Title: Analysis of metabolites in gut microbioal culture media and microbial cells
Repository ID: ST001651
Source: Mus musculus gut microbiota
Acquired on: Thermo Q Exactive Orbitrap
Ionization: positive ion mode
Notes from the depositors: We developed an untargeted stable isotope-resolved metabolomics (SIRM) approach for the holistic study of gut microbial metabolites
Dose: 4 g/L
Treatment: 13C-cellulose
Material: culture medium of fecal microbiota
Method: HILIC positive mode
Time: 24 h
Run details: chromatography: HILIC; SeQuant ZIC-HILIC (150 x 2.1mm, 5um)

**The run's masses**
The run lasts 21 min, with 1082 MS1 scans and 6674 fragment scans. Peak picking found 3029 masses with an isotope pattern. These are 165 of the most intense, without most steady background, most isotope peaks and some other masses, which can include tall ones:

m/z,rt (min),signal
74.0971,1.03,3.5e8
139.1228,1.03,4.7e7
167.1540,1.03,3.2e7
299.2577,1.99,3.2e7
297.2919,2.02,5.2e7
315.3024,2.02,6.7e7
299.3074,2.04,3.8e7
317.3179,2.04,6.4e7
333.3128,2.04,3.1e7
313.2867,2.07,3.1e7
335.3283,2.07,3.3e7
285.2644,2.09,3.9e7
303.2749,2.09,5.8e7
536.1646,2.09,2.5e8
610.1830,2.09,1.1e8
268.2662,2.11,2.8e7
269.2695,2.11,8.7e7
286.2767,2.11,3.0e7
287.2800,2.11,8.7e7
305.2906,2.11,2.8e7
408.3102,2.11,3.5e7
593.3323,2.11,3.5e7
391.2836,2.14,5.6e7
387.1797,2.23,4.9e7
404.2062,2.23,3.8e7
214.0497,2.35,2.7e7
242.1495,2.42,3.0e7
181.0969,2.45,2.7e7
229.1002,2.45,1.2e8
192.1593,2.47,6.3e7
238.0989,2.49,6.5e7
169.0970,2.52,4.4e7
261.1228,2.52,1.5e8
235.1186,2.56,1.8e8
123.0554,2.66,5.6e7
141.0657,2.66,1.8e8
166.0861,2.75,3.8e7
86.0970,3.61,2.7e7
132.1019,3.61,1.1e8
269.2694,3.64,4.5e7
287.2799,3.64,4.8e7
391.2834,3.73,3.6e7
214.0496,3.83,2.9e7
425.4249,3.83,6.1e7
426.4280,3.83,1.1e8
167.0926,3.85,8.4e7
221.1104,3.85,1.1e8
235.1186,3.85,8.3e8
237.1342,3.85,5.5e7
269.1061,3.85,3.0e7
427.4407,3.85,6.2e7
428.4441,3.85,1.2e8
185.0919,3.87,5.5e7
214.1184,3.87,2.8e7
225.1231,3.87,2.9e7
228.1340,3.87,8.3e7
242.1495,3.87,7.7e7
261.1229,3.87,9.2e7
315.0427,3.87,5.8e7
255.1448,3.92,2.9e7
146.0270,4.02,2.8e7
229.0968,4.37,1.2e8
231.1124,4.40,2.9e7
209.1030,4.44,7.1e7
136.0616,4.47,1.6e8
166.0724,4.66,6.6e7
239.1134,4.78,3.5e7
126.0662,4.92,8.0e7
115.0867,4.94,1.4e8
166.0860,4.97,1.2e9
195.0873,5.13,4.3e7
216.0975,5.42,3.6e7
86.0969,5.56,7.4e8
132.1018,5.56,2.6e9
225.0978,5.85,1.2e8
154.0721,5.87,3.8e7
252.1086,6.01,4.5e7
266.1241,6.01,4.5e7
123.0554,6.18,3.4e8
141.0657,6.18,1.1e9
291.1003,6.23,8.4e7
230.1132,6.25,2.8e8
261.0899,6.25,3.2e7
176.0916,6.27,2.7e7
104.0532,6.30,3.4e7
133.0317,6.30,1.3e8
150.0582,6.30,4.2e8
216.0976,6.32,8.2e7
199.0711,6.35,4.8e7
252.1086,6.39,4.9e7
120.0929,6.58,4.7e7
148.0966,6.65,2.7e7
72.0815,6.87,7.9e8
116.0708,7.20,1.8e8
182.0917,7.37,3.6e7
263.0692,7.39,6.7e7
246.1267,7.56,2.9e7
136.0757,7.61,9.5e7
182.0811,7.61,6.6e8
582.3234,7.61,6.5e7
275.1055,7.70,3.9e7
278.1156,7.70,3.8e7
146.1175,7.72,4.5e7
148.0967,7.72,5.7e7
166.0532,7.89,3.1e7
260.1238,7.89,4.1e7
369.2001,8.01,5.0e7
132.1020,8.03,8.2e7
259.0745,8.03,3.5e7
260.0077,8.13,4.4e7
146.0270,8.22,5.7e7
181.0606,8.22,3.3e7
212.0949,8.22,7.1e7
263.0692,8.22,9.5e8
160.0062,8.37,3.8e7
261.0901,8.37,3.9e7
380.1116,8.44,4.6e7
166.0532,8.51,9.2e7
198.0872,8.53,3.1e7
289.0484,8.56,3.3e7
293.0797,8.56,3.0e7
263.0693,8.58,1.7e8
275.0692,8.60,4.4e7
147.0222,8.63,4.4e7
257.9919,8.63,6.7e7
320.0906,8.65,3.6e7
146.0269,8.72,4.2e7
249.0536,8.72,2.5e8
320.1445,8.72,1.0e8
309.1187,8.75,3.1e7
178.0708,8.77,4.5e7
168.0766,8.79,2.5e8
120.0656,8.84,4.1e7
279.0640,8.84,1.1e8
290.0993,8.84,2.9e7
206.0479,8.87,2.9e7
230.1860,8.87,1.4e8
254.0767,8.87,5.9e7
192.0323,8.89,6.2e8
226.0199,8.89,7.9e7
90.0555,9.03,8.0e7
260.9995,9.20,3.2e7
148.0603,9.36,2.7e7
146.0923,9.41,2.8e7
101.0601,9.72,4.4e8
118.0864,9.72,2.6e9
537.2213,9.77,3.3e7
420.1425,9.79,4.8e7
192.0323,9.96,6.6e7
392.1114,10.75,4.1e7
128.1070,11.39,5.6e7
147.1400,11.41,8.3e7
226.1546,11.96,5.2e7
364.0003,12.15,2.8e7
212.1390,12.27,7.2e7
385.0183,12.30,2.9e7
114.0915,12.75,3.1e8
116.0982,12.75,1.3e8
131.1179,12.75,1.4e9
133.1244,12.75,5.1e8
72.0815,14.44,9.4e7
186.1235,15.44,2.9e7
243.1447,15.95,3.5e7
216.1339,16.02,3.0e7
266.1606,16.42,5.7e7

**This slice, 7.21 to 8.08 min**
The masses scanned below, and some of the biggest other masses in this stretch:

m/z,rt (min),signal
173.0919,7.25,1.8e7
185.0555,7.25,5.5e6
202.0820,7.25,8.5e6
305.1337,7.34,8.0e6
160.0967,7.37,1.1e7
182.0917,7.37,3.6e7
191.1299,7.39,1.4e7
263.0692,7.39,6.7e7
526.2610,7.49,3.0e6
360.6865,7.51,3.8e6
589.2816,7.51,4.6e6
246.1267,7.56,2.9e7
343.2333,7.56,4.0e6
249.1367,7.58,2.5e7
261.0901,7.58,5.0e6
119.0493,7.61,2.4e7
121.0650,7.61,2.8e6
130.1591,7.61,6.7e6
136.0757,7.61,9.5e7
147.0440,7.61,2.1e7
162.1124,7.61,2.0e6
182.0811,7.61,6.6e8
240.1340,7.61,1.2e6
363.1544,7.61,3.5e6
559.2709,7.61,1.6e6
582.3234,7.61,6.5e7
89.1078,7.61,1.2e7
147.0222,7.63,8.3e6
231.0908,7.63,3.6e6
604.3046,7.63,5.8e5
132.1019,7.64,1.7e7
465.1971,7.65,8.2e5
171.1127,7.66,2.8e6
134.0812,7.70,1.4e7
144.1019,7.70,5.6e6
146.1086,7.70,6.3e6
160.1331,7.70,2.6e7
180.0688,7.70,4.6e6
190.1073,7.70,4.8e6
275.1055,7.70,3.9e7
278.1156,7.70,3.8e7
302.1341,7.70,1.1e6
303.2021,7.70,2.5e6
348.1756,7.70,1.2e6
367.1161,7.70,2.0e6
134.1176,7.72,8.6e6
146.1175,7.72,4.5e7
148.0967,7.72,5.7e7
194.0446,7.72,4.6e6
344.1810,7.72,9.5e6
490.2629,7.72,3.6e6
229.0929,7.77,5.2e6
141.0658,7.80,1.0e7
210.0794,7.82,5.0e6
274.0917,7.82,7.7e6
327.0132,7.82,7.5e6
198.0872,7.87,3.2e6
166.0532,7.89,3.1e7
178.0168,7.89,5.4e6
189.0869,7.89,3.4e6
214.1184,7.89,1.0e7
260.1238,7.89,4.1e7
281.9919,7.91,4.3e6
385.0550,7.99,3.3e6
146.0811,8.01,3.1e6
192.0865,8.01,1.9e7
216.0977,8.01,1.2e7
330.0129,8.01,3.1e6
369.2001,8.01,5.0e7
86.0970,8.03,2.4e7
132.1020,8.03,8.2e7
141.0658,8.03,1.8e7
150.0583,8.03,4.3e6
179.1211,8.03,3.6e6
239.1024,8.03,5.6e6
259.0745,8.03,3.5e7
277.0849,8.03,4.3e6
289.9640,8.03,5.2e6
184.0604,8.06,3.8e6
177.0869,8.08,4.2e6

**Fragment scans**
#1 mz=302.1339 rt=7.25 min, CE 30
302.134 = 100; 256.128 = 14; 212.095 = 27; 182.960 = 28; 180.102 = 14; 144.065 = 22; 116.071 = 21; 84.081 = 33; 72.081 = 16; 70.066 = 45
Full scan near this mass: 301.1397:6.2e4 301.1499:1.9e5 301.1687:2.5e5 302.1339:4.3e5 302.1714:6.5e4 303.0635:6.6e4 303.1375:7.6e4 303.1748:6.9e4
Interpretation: Mass differences fit CH2O2 to 256.128. By mass alone: 144.065 C6H10NO3+, 116.071 C5H10NO2+, 84.081 C5H10N+, 72.081 C4H10N+, 70.066 C4H8N+. Often a marker: 84.081 (lysine or pipecolate immonium), 70.066 (proline immonium); isomers are possible. No confident formula. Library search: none.

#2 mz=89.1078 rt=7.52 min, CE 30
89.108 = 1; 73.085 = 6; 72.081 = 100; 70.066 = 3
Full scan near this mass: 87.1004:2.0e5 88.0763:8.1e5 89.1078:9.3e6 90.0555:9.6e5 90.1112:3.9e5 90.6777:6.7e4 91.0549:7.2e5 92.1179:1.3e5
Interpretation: Ion C4H13N2+, likely [M+H]+ of C4H12N2; structure open. Confidence 0.81. Class: Organonitrogen compounds.
Ranked candidates for C4H12N2 [M+H]+:
- Putrescine, NCCCCN (0.11)
- 1,1-Dimethylethylenediamine, CN(C)CCN (0.05)
- N-Ethylethylenediamine, CCNCCN (0.03)
- none of these (0.81)
Annotated peaks:
- 72.081 C4H10N+ (NH3 lost)
- 89.108 C4H13N2+ (precursor)

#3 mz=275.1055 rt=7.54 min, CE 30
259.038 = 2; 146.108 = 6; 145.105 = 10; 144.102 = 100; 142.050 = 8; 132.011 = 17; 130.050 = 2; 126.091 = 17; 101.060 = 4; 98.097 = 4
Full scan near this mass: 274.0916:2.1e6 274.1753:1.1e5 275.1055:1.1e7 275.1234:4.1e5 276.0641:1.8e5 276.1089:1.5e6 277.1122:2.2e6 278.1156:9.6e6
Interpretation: Tentative composition C11H19N2O4S+. This ion alone may not settle the call. Confidence 0.68.
Annotated peaks:
- 126.091 C7H12NO+
- 132.011 C4H6NO2S+
- 142.050 C6H8NO3+
- 144.102 C7H14NO2+

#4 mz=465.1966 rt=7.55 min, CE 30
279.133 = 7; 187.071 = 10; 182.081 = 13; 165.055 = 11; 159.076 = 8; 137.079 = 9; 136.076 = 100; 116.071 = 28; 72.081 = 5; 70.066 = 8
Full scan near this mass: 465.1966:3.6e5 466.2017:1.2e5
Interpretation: Ion C21H29N4O8+, likely [M+H]+ of C21H28N4O8; structure open. Confidence 0.97.
Annotated peaks:
- 70.066 C4H8N+
- 72.081 C4H10N+
- 116.071 C5H10NO2+
- 136.076 C8H10NO+
- 159.076 C6H11N2O3+
- 165.055 C9H9O3+
- 182.081 C9H12NO3+
- 187.071 C7H11N2O4+
- 279.133 C14H19N2O4+

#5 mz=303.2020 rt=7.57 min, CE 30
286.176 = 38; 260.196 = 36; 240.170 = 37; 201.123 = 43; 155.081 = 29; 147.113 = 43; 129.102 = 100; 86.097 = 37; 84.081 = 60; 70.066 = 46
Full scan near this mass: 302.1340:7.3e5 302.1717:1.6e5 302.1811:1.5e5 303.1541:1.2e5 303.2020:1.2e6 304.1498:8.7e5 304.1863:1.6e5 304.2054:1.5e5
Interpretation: Composition C13H27N4O4+; not identified further. Confidence 0.97.
Annotated peaks:
- 70.066 C4H8N+
- 84.081 C5H10N+
- 86.097 C5H12N+
- 129.102 C6H13N2O+
- 147.113 C6H15N2O2+
- 155.081 C7H11N2O2+
- 201.123 C9H17N2O3+
- 240.170 C12H22N3O2+ (CH5NO2 lost)
- 260.196 C12H26N3O3+ (HNCO lost)
- 286.176 C13H24N3O4+ (NH3 lost)

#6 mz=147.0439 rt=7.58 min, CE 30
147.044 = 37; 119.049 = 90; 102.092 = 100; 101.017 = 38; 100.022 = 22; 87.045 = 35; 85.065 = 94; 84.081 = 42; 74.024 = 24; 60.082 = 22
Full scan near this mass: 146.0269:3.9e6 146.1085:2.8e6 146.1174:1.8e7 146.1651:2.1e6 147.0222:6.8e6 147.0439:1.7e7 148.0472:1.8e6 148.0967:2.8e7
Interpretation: Mass differences fit CO to 119.049. By mass alone: 85.065 C5H9O+, 84.081 C5H10N+. Often a marker: 84.081 (lysine or pipecolate immonium); isomers are possible. No confident formula. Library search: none.

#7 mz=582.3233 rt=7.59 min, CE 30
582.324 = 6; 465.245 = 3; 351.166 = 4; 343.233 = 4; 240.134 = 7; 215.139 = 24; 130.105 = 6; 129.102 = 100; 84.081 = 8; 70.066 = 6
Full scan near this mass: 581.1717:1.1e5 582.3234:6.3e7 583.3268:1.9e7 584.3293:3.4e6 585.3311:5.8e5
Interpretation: Ion C26H44N7O8+, likely [M+H]+ of C26H43N7O8; structure open. Confidence 0.92. Class: Polypeptides.
Ranked candidates for C26H43N7O8 [M+H]+:
- CC(C)C(NC(=O)C1CCCN1C(=O)C(CCCCN)NC(=O)C(CCC(N)=O)NC(=O)C1CCC(=O)N1)C(=O)O (in silico) (0.21)
- none of these (0.79)
Annotated peaks:
- 70.066 C4H8N+
- 84.081 C5H10N+
- 129.102 C6H13N2O+
- 215.139 C10H19N2O3+
- 240.134 C11H18N3O3+
- 582.324 C26H44N7O8+ (precursor)

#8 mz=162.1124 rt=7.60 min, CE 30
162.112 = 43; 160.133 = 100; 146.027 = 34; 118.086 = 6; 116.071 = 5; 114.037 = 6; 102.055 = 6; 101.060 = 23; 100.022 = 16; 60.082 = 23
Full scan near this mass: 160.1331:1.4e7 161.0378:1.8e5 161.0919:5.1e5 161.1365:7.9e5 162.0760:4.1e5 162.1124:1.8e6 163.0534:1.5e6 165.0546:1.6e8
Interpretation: Composition C7H16NO3+; not identified further. Some main peaks are unassigned, so the spectrum may be mixed.

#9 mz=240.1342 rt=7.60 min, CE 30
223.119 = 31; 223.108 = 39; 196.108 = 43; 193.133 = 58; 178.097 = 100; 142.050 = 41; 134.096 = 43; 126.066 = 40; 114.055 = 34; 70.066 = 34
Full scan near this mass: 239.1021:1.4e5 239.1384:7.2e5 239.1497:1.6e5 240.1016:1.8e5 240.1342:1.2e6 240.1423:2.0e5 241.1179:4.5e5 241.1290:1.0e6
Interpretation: Tentative composition C11H18N3O3+. Confidence 0.77.
Annotated peaks:
- 70.066 C4H8N+
- 114.055 C5H8NO2+
- 126.066 C5H8N3O+
- 134.096 C9H12N+
- 142.050 C6H8NO3+ (C5H10N2 lost)
- 178.097 C9H12N3O+ (C2H6O2 lost)
- 196.108 C9H14N3O2+ (C2H4O lost)
- 223.108 C11H15N2O3+ (NH3 lost)

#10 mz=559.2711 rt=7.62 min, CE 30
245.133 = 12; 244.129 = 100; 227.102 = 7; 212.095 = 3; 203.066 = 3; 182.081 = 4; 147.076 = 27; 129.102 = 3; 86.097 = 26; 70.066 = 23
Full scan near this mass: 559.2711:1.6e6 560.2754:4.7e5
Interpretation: Composition C23H39N6O10+; not identified further. Confidence 0.98. Class: Polypeptides.
Annotated peaks:
- 70.066 C4H8N+
- 86.097 C5H12N+
- 147.076 C5H11N2O3+
- 227.102 C10H15N2O4+
- 244.129 C10H18N3O4+

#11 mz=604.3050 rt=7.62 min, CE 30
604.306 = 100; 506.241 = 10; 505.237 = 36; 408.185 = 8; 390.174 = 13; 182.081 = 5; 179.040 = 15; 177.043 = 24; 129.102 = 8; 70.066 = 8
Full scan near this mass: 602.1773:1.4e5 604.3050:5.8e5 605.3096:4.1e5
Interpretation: Elutes with scan 7, and the two masses fit one molecule, C26H43N7O8, as [M+H]+ there and [M+Na]+ here. Going by this scan only: By mass alone: 70.066 C4H8N+. Often a marker: 70.066 (proline immonium); isomers are possible. No confident formula. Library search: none.

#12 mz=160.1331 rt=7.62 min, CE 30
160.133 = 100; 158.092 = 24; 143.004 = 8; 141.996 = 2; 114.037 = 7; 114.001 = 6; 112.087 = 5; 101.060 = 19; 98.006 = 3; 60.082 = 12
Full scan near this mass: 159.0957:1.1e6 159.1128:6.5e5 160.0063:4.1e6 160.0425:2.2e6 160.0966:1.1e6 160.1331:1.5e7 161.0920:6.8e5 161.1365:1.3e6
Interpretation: Composition C8H18NO2+; not identified further.

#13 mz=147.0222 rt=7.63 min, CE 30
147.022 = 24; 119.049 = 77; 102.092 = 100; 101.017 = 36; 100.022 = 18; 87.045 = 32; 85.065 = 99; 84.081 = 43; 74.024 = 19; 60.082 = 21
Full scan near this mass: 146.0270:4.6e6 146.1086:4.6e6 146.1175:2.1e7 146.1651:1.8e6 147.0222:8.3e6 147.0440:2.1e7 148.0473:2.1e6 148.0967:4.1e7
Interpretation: Mass differences fit CH2O2 to 101.017. By mass alone: 87.045 C4H7O2+, 74.024 C2H4NO2+. No confident formula. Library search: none. The spectrum may be mixed.

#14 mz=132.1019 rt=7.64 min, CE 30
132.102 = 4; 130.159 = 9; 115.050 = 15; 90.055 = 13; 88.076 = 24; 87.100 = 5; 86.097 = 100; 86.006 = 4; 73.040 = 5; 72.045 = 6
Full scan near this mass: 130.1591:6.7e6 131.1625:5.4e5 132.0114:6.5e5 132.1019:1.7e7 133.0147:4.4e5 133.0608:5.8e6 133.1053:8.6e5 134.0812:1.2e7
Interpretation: Ion C6H14NO2+, likely [M+H]+ of C6H13NO2; structure open. Confidence 0.92. Class: Carboxylic acids and derivatives.
Ranked candidates for C6H13NO2 [M+H]+:
- 2-(propylamino)propanoic acid, CCCNC(C)C(=O)O (0.09)
- Leucine, CC(C)CC(N)C(=O)O (0.09)
- none of these (0.82)
Annotated peaks:
- 72.045 C3H6NO+ (C3H8O lost)
- 86.097 C5H12N+ (CH2O2 lost)
- 88.076 C4H10NO+ (C2H4O lost)
- 90.055 C3H8NO2+ (C3H6 lost)
- 132.102 C6H14NO2+ (precursor)

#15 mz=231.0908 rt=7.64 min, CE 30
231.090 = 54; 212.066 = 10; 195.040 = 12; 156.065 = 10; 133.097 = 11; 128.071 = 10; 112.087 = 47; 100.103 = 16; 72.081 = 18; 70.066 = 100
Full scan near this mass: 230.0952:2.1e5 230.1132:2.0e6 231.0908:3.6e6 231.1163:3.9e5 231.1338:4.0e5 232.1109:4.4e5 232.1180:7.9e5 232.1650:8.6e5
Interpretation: By mass alone: 72.081 C4H10N+, 70.066 C4H8N+. Often a marker: 70.066 (proline immonium); isomers are possible. Formula candidates: C8H15N4O2S+ 0.09. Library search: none.

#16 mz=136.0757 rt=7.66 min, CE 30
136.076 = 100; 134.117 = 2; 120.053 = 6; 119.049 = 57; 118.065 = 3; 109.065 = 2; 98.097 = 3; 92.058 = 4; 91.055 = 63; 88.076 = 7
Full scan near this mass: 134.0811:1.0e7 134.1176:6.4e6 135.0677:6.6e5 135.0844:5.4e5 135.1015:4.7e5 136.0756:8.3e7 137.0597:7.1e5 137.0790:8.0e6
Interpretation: Composition C8H10NO+; not identified further. Confidence 1.00.
Annotated peaks:
- 91.055 C7H7+ (CH3NO lost)
- 118.065 C8H8N+ (H2O lost)
- 119.049 C8H7O+ (NH3 lost)
- 136.076 C8H10NO+ (precursor)

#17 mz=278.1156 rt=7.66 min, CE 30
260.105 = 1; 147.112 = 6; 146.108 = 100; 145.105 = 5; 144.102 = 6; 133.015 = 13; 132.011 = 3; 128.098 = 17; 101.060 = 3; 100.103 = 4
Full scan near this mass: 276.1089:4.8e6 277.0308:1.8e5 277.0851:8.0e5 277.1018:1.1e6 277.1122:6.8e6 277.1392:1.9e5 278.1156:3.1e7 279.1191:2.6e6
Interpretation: Formula candidates: C11H21NO5P+ 0.69. If right, neutral C11H20NO5P, [M+H]+. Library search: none.

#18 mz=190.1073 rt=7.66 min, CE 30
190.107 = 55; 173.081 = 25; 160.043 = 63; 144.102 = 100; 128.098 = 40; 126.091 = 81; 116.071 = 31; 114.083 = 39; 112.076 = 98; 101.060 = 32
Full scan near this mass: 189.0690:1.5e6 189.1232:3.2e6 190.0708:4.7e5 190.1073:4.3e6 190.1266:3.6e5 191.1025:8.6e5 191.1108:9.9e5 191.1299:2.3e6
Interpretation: Composition C8H16NO4+; not identified further. Confidence 1.00. Class: Carboxylic acids and derivatives.
Annotated peaks:
- 101.060 C5H9O2+ (C3H7NO2 lost)
- 112.076 C6H10NO+ (C2H6O3 lost)
- 116.071 C5H10NO2+ (C3H6O2 lost)
- 126.091 C7H12NO+ (CH2O2 + H2O lost)
- 144.102 C7H14NO2+ (CH2O2 lost)
- 173.081 C8H13O4+ (NH3 lost)
- 190.107 C8H16NO4+ (precursor)

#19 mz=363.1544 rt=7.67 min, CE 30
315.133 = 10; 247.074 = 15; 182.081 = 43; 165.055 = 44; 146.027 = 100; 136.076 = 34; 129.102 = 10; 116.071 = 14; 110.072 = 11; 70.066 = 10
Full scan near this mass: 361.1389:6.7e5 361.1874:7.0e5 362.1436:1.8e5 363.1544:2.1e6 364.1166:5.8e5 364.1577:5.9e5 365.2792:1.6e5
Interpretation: Tentative composition C18H23N2O6+. This ion alone may not settle the call. Confidence 0.86.
Annotated peaks:
- 70.066 C4H8N+
- 116.071 C5H10NO2+
- 129.102 C6H13N2O+
- 136.076 C8H10NO+
- 165.055 C9H9O3+
- 182.081 C9H12NO3+
- 247.074 C17H11O2+
- 315.133 C17H19N2O4+ (CH4O2 lost)

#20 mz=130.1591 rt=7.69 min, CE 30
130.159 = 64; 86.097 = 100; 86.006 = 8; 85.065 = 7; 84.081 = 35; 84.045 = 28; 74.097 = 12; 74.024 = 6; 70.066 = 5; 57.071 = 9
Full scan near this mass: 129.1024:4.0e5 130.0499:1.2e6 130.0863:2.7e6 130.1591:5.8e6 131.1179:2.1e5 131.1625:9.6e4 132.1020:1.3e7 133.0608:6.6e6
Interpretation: Composition C8H20N+; not identified further. Confidence 0.98. Class: Organonitrogen compounds.
Annotated peaks:
- 57.071 C4H9+ (C4H11N lost)
- 74.097 C4H12N+ (C4H8 lost)
- 86.097 C5H12N+ (C3H8 lost)
- 130.159 C8H20N+ (precursor)

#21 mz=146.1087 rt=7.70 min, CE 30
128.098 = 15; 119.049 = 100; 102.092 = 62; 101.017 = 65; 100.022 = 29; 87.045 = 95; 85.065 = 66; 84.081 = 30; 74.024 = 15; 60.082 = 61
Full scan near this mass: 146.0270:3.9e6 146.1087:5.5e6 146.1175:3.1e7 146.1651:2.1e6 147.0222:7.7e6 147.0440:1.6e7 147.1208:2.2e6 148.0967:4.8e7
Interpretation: No confident formula. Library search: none. The spectrum may be mixed.

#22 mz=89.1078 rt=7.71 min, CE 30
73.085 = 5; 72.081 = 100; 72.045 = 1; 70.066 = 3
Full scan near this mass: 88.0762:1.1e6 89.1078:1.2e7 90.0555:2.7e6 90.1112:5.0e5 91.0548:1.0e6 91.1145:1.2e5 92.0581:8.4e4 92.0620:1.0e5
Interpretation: Ion C4H13N2+, likely [M+H]+ of C4H12N2; structure open. Confidence 0.81. Class: Organonitrogen compounds.
Ranked candidates for C4H12N2 [M+H]+:
- Putrescine, NCCCCN (0.11)
- 1,1-Dimethylethylenediamine, CN(C)CCN (0.05)
- N-Ethylethylenediamine, CCNCCN (0.03)
- none of these (0.81)
Annotated peaks:
- 72.081 C4H10N+ (NH3 lost)

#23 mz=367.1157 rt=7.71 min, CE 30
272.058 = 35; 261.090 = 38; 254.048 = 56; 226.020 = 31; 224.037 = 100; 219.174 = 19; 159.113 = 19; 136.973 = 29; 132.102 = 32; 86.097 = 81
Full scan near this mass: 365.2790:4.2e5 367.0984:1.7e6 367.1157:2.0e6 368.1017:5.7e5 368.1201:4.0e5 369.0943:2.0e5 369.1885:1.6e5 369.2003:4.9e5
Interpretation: By mass alone: 86.097 C5H12N+. Often a marker: 86.097 (leucine or isoleucine immonium); isomers are possible. No confident formula. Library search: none.

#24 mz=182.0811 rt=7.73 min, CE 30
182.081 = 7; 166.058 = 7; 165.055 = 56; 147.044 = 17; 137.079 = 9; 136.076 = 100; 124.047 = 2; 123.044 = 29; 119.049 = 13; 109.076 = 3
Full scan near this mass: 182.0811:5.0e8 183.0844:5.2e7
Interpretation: C9H11NO3, seen as [M+H]+. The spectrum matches Tyrosine, NC(Cc1ccc(O)cc1)C(=O)O (MSI level 2). Class: Carboxylic acids and derivatives.
Annotated peaks:
- 119.049 C8H7O+ (CH5NO2 lost)
- 123.044 C7H7O2+ (C2H5NO lost)
- 136.076 C8H10NO+ (CH2O2 lost)
- 147.044 C9H7O2+ (H2O + NH3 lost)
- 165.055 C9H9O3+ (NH3 lost)
- 182.081 C9H12NO3+ (precursor)

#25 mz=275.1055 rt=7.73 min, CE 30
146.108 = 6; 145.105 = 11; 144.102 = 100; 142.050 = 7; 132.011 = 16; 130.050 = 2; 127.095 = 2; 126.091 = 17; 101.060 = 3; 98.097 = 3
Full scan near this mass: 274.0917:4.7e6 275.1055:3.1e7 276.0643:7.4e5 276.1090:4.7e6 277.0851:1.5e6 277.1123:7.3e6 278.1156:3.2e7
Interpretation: Tentative composition C11H19N2O4S+. This ion alone may not settle the call. Confidence 0.71.
Annotated peaks:
- 126.091 C7H12NO+
- 132.011 C4H6NO2S+
- 142.050 C6H8NO3+
- 144.102 C7H14NO2+

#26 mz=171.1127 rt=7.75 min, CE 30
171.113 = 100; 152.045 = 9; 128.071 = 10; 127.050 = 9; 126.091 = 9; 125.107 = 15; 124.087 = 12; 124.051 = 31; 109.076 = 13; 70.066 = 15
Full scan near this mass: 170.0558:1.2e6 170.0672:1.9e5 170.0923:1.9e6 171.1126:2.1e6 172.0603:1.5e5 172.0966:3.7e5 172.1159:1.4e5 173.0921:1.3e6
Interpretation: Ion C8H15N2O2+, likely [M+H]+ of C8H14N2O2; structure open. Confidence 0.85.
Annotated peaks:
- 70.066 C4H8N+
- 109.076 C6H9N2+ (C2H6O2 lost)
- 125.107 C7H13N2+ (CH2O2 lost)
- 126.091 C7H12NO+ (CH3NO lost)
- 127.050 C5H7N2O2+ (C3H8 lost)
- 128.071 C6H10NO2+ (C2H5N lost)
- 171.113 C8H15N2O2+ (precursor)

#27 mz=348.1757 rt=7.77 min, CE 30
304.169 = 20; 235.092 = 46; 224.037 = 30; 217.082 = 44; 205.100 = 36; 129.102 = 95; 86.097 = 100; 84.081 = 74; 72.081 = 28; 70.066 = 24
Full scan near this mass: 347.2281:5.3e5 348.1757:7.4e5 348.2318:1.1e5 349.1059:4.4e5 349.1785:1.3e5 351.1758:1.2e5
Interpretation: Ion C14H26N3O7+, likely [M+H]+ of C14H25N3O7; structure open. Confidence 0.91. Class: Carboxylic acids and derivatives.
Annotated peaks:
- 70.066 C4H8N+
- 72.081 C4H10N+
- 84.081 C5H10N+
- 86.097 C5H12N+
- 129.102 C6H13N2O+
- 217.082 C8H13N2O5+
- 235.092 C8H15N2O6+

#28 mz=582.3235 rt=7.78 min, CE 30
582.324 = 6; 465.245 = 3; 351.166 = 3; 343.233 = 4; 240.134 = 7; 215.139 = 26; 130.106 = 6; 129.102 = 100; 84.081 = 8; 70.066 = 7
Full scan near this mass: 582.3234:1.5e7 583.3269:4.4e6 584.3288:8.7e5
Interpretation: Ion C26H44N7O8+, likely [M+H]+ of C26H43N7O8; structure open. Confidence 0.92. Class: Polypeptides.
Ranked candidates for C26H43N7O8 [M+H]+:
- CC(C)C(NC(=O)C1CCCN1C(=O)C(CCCCN)NC(=O)C(CCC(N)=O)NC(=O)C1CCC(=O)N1)C(=O)O (in silico) (0.21)
- none of these (0.79)
Annotated peaks:
- 70.066 C4H8N+
- 84.081 C5H10N+
- 129.102 C6H13N2O+
- 215.139 C10H19N2O3+
- 240.134 C11H18N3O3+
- 582.324 C26H44N7O8+ (precursor)

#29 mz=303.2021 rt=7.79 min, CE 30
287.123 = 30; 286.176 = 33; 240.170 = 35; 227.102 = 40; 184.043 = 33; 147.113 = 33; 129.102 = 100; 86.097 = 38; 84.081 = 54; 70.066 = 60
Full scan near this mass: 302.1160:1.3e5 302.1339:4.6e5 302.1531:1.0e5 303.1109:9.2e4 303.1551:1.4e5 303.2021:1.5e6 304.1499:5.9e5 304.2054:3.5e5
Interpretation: Composition C13H27N4O4+; not identified further. Confidence 0.97.
Annotated peaks:
- 70.066 C4H8N+
- 84.081 C5H10N+
- 86.097 C5H12N+
- 129.102 C6H13N2O+
- 147.113 C6H15N2O2+
- 240.170 C12H22N3O2+ (CH5NO2 lost)
- 286.176 C13H24N3O4+ (NH3 lost)

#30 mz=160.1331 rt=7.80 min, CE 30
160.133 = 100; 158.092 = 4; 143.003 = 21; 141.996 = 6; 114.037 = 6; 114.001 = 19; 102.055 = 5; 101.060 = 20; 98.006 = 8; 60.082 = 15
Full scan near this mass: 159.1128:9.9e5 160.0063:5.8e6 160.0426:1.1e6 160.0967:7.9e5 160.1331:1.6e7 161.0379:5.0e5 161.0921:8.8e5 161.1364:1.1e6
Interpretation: Composition C8H18NO2+; not identified further.

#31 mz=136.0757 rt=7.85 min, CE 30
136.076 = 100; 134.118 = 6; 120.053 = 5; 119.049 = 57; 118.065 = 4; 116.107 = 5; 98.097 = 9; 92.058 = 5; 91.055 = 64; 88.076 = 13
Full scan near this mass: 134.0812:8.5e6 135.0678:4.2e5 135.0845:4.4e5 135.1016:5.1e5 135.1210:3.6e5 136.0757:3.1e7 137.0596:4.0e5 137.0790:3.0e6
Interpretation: Elutes with scan 24, which has this ion among its fragments, so it may be a piece broken off in the ion source. From this scan alone: Composition C8H10NO+; not identified further. Confidence 1.00.
Annotated peaks:
- 91.055 C7H7+ (CH3NO lost)
- 118.065 C8H8N+ (H2O lost)
- 119.049 C8H7O+ (NH3 lost)
- 136.076 C8H10NO+ (precursor)

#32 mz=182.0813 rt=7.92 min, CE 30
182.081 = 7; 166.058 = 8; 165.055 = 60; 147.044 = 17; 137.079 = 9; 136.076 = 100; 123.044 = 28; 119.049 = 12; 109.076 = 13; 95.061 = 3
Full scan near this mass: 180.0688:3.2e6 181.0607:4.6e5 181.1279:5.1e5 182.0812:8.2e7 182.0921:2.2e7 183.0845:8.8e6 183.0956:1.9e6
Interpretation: Tyrosine, C9H11NO3, [M+H]+, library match (level 2). SMILES NC(Cc1ccc(O)cc1)C(=O)O. (Organic acids and derivatives / Carboxylic acids and derivatives).
Annotated peaks:
- 119.049 C8H7O+ (CH5NO2 lost)
- 123.044 C7H7O2+ (C2H5NO lost)
- 136.076 C8H10NO+ (CH2O2 lost)
- 147.044 C9H7O2+ (H2O + NH3 lost)
- 165.055 C9H9O3+ (NH3 lost)
- 182.081 C9H12NO3+ (precursor)

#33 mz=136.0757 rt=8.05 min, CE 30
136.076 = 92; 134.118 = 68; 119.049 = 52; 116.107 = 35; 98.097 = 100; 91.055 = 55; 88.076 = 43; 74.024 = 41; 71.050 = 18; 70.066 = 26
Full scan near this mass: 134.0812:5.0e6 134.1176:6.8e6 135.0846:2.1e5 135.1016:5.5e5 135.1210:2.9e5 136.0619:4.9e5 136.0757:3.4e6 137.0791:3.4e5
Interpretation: This mass peaks at the same time as that of scan 24, which has this ion among its fragments, so it may be a piece formed before the scan. Going by this scan only: Composition C8H10NO+; not identified further.

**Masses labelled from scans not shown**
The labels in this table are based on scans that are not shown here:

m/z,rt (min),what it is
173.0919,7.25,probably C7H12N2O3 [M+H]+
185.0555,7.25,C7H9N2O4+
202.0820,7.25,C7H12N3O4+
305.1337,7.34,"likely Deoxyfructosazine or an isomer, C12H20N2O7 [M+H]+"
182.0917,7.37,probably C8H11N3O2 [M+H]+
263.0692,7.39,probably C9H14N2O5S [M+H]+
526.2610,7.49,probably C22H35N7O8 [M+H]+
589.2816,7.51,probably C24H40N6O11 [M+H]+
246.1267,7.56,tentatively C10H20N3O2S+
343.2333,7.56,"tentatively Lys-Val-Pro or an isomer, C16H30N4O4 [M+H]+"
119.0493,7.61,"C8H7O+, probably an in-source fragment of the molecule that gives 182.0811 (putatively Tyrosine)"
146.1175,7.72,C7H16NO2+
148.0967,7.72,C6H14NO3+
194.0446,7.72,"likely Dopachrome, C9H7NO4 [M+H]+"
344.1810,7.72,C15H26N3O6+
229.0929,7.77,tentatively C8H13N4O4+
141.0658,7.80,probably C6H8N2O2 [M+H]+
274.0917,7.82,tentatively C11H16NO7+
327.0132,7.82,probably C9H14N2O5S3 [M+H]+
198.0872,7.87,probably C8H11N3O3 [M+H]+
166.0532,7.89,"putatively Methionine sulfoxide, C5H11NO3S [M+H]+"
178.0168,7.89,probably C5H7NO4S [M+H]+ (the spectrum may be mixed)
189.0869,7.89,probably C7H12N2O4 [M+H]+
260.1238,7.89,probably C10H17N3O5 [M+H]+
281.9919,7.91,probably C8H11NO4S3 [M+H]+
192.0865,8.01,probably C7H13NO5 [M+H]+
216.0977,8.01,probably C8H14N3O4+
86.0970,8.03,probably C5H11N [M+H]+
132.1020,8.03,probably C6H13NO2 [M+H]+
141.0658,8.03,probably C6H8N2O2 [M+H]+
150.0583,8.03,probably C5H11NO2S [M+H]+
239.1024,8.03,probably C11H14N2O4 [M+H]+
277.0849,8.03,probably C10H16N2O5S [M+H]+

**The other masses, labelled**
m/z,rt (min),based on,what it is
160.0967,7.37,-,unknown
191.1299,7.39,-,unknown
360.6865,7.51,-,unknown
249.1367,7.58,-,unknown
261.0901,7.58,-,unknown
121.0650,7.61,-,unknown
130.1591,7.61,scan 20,C8H20N+
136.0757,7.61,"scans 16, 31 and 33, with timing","C8H10NO+, probably an in-source fragment of the molecule that gives 182.0811 (putatively Tyrosine)"
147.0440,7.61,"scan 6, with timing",probably an in-source fragment of the molecule that gives 182.0811 (putatively Tyrosine)
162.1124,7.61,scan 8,probably C7H16NO3+ (the spectrum may be mixed)
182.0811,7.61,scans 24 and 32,"putatively Tyrosine, C9H11NO3 [M+H]+"
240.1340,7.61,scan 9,tentatively C11H18N3O3+
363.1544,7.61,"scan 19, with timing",probably [2M+H]+ of the molecule that gives 182.0811 (putatively Tyrosine)
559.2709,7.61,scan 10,C23H39N6O10+
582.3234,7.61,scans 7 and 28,probably C26H43N7O8 [M+H]+
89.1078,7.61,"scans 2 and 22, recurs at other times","probably C4H12N2 [M+H]+ (perhaps background, or a peak's tail)"
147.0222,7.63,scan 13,unknown
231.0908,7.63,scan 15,unknown
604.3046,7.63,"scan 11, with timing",probably [M+Na]+ of the molecule that gives 582.3234 (C26H43N7O8)
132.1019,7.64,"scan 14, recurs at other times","probably C6H13NO2 [M+H]+ (perhaps background, or a peak's tail)"
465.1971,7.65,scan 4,probably C21H28N4O8 [M+H]+
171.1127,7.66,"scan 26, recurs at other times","probably C8H14N2O2 [M+H]+ (perhaps background, or a peak's tail)"
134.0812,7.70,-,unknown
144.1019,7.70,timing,probably an in-source fragment of the molecule that gives 275.1055 (tentatively C11H19N2O4S+)
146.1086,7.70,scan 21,unknown
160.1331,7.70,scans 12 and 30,probably C8H18NO2+
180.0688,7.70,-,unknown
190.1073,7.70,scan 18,C8H16NO4+
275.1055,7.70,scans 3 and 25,tentatively C11H19N2O4S+
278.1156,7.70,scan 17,unknown
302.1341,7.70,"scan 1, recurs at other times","unknown (perhaps background, or a peak's tail)"
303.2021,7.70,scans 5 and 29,C13H27N4O4+
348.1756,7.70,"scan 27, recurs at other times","probably C14H25N3O7 [M+H]+ (perhaps background, or a peak's tail)"
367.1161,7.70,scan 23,unknown
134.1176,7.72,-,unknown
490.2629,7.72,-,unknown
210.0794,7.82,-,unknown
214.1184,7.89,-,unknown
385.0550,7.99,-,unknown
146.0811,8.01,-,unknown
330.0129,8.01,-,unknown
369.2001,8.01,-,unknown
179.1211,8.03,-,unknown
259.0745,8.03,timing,probably [M+H-H2O]+ of the molecule that gives 277.0849 (C10H16N2O5S)
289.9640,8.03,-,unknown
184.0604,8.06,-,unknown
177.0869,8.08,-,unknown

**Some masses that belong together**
- At 7.61 min, 5 masses probably come from one molecule, putatively Tyrosine (C9H11NO3): 182.0811 [M+H]+, 363.1544 [2M+H]+, 119.0493 fragment, 136.0757 fragment and 147.0440 fragment.
- At 7.61 min, 2 masses probably come from one molecule, C26H43N7O8: 582.3234 [M+H]+ and 604.3046 [M+Na]+.
- At 8.03 min, 2 masses probably come from one molecule, C10H16N2O5S: 277.0849 [M+H]+ and 259.0745 [M+H-H2O]+.